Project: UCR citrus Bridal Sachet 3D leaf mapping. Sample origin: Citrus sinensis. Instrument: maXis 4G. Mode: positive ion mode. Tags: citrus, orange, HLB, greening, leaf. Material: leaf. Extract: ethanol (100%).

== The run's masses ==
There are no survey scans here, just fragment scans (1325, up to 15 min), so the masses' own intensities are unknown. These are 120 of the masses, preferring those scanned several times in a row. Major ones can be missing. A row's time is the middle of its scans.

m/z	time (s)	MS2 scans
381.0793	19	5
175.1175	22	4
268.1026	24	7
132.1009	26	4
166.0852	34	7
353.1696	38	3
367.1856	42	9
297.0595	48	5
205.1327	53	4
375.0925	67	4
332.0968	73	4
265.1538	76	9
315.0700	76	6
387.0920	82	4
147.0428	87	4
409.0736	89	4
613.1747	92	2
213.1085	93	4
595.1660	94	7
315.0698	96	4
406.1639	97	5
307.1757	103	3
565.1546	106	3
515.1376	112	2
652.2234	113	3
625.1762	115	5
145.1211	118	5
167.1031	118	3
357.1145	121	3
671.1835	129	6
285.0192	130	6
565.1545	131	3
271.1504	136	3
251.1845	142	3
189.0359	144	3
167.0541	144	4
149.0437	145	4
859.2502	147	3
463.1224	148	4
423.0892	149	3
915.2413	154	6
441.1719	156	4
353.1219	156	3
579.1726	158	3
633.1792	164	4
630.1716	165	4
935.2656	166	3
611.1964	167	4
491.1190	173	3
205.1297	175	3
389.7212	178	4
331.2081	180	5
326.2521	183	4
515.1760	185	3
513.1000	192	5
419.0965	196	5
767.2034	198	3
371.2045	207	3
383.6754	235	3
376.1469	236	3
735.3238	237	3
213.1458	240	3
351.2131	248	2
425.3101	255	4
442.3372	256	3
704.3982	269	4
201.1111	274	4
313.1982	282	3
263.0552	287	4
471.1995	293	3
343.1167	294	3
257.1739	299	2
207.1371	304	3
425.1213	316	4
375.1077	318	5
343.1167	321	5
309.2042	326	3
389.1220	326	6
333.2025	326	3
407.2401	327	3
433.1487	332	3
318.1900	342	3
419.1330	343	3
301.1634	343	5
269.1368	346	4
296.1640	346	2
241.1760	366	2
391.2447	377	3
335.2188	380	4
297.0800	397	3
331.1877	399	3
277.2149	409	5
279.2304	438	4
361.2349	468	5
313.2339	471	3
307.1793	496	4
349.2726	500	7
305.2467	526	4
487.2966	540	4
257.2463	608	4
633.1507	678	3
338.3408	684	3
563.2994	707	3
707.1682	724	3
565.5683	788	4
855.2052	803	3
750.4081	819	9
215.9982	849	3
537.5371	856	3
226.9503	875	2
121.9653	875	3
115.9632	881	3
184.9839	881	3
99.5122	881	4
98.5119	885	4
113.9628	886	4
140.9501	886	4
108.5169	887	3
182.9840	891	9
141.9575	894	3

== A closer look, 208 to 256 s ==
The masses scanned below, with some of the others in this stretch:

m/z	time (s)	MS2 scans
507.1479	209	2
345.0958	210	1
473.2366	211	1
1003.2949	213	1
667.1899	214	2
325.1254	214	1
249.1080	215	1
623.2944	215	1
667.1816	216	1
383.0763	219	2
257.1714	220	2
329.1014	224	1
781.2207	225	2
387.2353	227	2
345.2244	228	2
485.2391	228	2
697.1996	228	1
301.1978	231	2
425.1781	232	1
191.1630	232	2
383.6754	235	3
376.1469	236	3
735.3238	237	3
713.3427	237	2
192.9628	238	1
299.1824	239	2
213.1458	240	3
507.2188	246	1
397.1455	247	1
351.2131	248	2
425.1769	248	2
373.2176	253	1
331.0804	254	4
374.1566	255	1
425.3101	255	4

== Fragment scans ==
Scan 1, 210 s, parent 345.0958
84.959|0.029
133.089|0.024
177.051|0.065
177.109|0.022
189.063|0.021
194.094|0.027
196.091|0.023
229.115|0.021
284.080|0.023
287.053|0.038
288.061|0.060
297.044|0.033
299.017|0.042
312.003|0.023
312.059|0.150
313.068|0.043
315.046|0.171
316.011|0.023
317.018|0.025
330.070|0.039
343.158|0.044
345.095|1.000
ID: Ion formula C18H17O7+; adduct and structure open.

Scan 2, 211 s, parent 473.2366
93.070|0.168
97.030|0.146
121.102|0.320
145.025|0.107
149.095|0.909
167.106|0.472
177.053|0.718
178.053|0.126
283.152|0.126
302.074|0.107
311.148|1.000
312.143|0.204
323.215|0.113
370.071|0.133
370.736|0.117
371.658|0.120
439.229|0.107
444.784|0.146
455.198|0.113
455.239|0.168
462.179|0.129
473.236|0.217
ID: Tentative composition C23H37O10+.
Annotated peaks: 93.070 C7H9+ | 121.102 C9H13+ | 149.095 C10H13O+ | 167.106 C10H15O2+ | 283.152 C15H23O5+ | 311.148 C16H23O6+ | 473.236 C23H37O10+ precursor

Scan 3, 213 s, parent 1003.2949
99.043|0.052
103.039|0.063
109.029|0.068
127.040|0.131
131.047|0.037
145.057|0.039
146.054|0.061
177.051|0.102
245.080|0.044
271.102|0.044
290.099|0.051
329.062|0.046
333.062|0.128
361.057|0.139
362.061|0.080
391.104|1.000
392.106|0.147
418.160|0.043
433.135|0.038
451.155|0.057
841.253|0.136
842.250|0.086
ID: No confident formula. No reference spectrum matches.

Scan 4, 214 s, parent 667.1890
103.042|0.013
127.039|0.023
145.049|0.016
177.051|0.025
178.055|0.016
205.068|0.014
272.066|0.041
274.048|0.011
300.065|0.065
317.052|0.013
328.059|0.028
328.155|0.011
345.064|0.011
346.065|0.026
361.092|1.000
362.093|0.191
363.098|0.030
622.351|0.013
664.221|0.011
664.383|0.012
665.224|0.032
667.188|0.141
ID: Likely formula C30H34O17 ([M+H]+, ion C30H35O17+). Likely class: Flavonoids.
Possible structures for C30H34O17 [M+H]+ (probability): COc1cc(-c2cc(=O)c3c(O)c(OC)c(OC4OC(COC(=O)CC(C)(O)CC(=O)O)C(O)C(O)C4O)c(OC)c3o2)ccc1O, p=0.13 | COc1cc(-c2cc(=O)c3c(O)c(OC)c(O)c(OC)c3o2)ccc1OC1OC(COC(=O)CC(C)(O)CC(=O)O)C(O)C(O)C1O, p=0.09 | COc1cc(-c2cc(=O)c3c(O)c(OC)c(OC4OC(COC(=O)CC(C)(O)CC(=O)O)C(O)C(O)C4O)cc3o2)cc(OC)c1O (in silico), p=0.07 | other, p=0.71
Annotated peaks: 361.092 C18H17O8+ | 667.188 C30H35O17+ precursor

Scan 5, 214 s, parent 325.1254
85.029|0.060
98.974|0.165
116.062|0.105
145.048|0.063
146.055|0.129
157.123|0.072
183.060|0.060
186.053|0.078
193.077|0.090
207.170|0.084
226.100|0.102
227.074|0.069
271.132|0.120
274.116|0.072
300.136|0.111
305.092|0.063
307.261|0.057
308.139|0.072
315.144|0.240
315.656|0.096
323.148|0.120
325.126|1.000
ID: No confident formula. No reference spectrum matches.

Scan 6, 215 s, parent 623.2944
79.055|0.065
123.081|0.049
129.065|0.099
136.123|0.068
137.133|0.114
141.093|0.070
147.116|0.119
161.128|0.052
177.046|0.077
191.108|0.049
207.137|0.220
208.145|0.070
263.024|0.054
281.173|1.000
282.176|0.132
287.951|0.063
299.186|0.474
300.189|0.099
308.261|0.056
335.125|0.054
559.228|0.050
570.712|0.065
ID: No confident formula. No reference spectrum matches.

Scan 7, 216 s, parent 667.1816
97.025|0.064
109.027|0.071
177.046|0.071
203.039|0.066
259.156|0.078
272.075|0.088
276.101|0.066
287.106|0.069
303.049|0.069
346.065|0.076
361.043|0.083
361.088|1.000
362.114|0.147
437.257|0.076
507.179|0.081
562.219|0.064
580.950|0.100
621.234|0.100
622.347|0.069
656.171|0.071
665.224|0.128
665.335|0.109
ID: Tentative composition C30H35O17+. This scan alone may not settle the call.

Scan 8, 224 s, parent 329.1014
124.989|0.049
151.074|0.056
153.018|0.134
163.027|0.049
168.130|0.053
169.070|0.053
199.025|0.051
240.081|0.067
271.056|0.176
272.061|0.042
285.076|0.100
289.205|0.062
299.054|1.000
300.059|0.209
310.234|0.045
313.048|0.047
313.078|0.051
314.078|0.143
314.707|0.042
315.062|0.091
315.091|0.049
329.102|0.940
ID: Likely formula C18H16O6 ([M+H]+, ion C18H17O6+). This scan alone may not settle the call.
Possible structures for C18H16O6 [M+H]+ (probability): 4'-Hydroxy-5,6,7-trimethoxyflavone, COc1cc2oc(-c3ccc(O)cc3)cc(=O)c2c(OC)c1OC, p=0.06 | 5-Hydroxy-7,8,4'-trimethoxyflavone, COc1ccc(-c2cc(=O)c3c(O)cc(OC)c(OC)c3o2)cc1, p=0.05 | other, p=0.89
Annotated peaks: 151.074 C9H11O2+ | 153.018 C7H5O4+ | 285.076 C16H13O5+ (C2H4O lost) | 299.054 C16H11O6+ (C2H6 lost) | 314.078 C17H14O6+• | 329.102 C18H17O6+ precursor

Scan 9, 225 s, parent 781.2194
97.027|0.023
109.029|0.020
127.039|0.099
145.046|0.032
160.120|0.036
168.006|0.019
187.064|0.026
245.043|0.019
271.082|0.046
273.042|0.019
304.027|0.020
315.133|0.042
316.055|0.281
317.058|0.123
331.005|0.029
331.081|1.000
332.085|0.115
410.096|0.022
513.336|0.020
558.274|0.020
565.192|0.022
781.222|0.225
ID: Tentative composition C35H41O20+.
Annotated peaks: 127.039 C6H7O3+ | 271.082 C12H15O7+ | 316.055 C16H12O7+• | 331.081 C17H15O7+ | 781.222 C35H41O20+ precursor

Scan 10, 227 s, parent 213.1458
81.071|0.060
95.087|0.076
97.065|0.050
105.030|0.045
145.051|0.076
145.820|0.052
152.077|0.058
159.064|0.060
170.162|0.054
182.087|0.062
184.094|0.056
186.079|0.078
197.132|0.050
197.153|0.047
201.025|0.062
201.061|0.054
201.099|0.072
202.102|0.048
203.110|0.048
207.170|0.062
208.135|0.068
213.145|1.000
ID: Tentative composition C10H22NaO3+. This ion alone may not settle the call.

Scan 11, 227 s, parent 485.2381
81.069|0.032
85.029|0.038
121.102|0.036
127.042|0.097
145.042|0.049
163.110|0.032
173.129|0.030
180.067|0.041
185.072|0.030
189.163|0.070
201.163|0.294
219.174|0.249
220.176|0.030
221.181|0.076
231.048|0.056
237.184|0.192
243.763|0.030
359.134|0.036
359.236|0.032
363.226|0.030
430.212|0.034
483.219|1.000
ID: Tentative composition C24H37O10+.

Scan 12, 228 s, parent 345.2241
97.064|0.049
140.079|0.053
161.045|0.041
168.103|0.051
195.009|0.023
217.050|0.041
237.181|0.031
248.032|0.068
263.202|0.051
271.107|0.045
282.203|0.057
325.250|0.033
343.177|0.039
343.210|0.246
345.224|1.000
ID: Ion formula C16H34NaO6+; adduct and structure open. This ion alone may not settle the call.

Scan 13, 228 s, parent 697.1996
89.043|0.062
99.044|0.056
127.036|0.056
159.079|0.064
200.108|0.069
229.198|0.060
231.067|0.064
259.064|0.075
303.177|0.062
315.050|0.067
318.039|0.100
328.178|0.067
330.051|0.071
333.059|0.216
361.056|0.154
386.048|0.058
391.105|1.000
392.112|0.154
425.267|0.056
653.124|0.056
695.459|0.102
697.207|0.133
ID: Tentative composition C31H37O18+. This scan alone may not settle the call.
Annotated peaks: 99.044 C5H7O2+ | 159.079 C11H11O+ | 259.064 C7H15O10+ | 303.177 C15H27O6+ | 315.050 C16H11O7+ | 333.059 C16H13O8+ | 361.056 C17H13O9+ | 391.105 C12H23O14+

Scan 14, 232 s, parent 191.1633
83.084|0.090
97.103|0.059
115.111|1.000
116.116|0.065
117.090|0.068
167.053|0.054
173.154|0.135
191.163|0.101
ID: Likely formula C10H22O3 ([M+H]+, ion C10H23O3+). Likely class: Organooxygen compounds.
Possible structures for C10H22O3 [M+H]+ (probability): 1-(1-butoxypropan-2-yloxy)propan-2-ol, CCCCOCC(C)OCC(C)O, p=0.30 | other, p=0.70
Annotated peaks: 83.084 C6H11+ | 115.111 C7H15O+ (C3H8O2 lost) | 117.090 C6H13O2+ (C4H10O lost) | 191.163 C10H23O3+ precursor

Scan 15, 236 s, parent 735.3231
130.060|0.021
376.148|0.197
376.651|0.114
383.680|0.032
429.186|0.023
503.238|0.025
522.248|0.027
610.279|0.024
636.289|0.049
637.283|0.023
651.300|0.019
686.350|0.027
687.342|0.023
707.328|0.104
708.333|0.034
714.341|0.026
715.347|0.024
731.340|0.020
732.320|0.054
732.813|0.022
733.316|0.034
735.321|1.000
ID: Tentatively Citrusin II, CC1NC(=O)C2CCCN2C(=O)CNC(=O)CNC(=O)C(Cc2c[nH]c3ccccc23)NC(=O)C(Cc2ccccc2)NC(=O)C2CCCN2C1=O or a related isomer (C37H44N8O7, [M+Na]+). This scan alone may not settle the call.
Annotated peaks: 707.328 C36H44N8NaO6+ (CO lost)

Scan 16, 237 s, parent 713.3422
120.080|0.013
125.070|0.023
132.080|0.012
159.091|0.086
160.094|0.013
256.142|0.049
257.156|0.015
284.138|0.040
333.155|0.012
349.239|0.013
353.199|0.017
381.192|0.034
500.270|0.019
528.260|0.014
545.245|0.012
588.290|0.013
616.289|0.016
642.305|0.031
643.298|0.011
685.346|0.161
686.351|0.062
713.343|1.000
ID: Comes out with scan 15, and the two masses fit one molecule, C37H44N8O7, as [M+Na]+ there and [M+H]+ here. Going by this scan only: Mass differences fit CO to 685.346. No confident formula. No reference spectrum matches.

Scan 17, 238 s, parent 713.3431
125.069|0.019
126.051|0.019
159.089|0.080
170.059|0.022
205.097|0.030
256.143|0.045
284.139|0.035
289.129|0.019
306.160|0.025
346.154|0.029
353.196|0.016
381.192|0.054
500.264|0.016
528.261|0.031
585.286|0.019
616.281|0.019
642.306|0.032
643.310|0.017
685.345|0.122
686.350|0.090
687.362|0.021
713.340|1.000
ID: Comes out with scan 15, and together they fit one molecule, C37H44N8O7, as [M+Na]+ there and [M+H]+ here. That would make the ion C37H45N8O7+.
Possible structures for C37H44N8O7 [M+H]+ (probability): CC1NC(=O)CNC(=O)CNC(=O)C(Cc2ccccc2)NC(=O)C(Cc2c[nH]c3ccccc23)NC(=O)C2CCCN2C(=O)C2CCCN2C1=O (in silico), p=0.21 | other, p=0.79
Annotated peaks: 170.059 C11H8NO+ | 205.097 C11H13N2O2+ | 256.143 C15H18N3O+ | 284.139 C16H18N3O2+ | 306.160 C19H20N3O+ | 346.154 C21H20N3O2+ | 642.306 C37H38N8O3+• | 685.345 C36H45N8O6+ (CO lost) | 713.340 C37H45N8O7+ precursor

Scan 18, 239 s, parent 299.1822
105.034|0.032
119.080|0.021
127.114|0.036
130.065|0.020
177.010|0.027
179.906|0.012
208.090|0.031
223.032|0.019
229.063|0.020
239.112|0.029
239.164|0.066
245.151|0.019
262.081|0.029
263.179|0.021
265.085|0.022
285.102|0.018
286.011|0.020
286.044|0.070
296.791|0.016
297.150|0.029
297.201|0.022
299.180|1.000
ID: Mass differences fit 3 H2O to 245.151. No confident formula. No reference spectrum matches.

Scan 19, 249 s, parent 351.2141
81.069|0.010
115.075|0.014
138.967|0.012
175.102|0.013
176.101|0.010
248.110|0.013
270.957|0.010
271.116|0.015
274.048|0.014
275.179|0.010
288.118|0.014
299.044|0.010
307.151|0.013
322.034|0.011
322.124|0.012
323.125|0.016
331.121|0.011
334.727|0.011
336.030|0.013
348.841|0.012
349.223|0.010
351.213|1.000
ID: Tentative composition C20H31O5+. This scan alone may not settle the call.

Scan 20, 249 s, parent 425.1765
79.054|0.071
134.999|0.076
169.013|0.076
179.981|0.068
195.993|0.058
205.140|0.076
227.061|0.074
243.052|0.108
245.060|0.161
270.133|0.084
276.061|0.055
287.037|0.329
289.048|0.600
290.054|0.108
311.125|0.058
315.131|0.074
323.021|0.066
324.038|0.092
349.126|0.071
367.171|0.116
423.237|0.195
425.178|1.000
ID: Ion formula C19H30NaO9+; adduct and structure open. This scan alone may not settle the call.

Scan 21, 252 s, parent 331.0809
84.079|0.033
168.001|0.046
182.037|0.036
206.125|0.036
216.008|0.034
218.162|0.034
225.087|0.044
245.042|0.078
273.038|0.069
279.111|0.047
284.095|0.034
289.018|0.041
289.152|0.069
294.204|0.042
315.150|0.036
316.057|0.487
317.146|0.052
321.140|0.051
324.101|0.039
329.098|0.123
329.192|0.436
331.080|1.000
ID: Tentative composition C17H15O7+.

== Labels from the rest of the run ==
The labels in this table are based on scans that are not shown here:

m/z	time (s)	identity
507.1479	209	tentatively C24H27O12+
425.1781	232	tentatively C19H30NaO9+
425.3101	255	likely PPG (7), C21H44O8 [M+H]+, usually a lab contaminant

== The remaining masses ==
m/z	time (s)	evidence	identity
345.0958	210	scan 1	probably C18H17O7+
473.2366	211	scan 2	tentatively C23H37O10+
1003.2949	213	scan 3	unknown
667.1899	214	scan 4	probably C30H34O17 [M+H]+
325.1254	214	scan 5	unknown
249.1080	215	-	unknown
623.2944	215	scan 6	unknown
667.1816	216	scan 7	tentatively C30H35O17+
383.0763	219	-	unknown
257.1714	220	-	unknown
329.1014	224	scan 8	probably C18H16O6 [M+H]+
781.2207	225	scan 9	tentatively C35H41O20+
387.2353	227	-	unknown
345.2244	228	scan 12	probably C16H34NaO6+
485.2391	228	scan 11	tentatively C24H37O10+
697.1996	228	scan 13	tentatively C31H37O18+
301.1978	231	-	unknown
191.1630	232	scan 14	probably C10H22O3 [M+H]+
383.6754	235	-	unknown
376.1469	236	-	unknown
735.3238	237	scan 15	tentatively Citrusin II or an isomer, C37H44N8O7 [M+Na]+
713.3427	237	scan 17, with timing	probably [M+H]+ of the molecule that gives 735.3238 (tentatively Citrusin II or an isomer)
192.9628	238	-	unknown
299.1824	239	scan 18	unknown
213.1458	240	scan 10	tentatively C10H22NaO3+
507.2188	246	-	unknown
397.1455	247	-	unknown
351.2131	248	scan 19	tentatively C20H31O5+
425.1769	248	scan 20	probably C19H30NaO9+
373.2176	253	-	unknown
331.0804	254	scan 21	tentatively C17H15O7+
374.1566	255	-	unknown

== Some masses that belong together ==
- At 237 s, 2 masses probably come from one molecule, tentatively Citrusin II or an isomer (C37H44N8O7): 735.3238 [M+Na]+ and 713.3427 [M+H]+.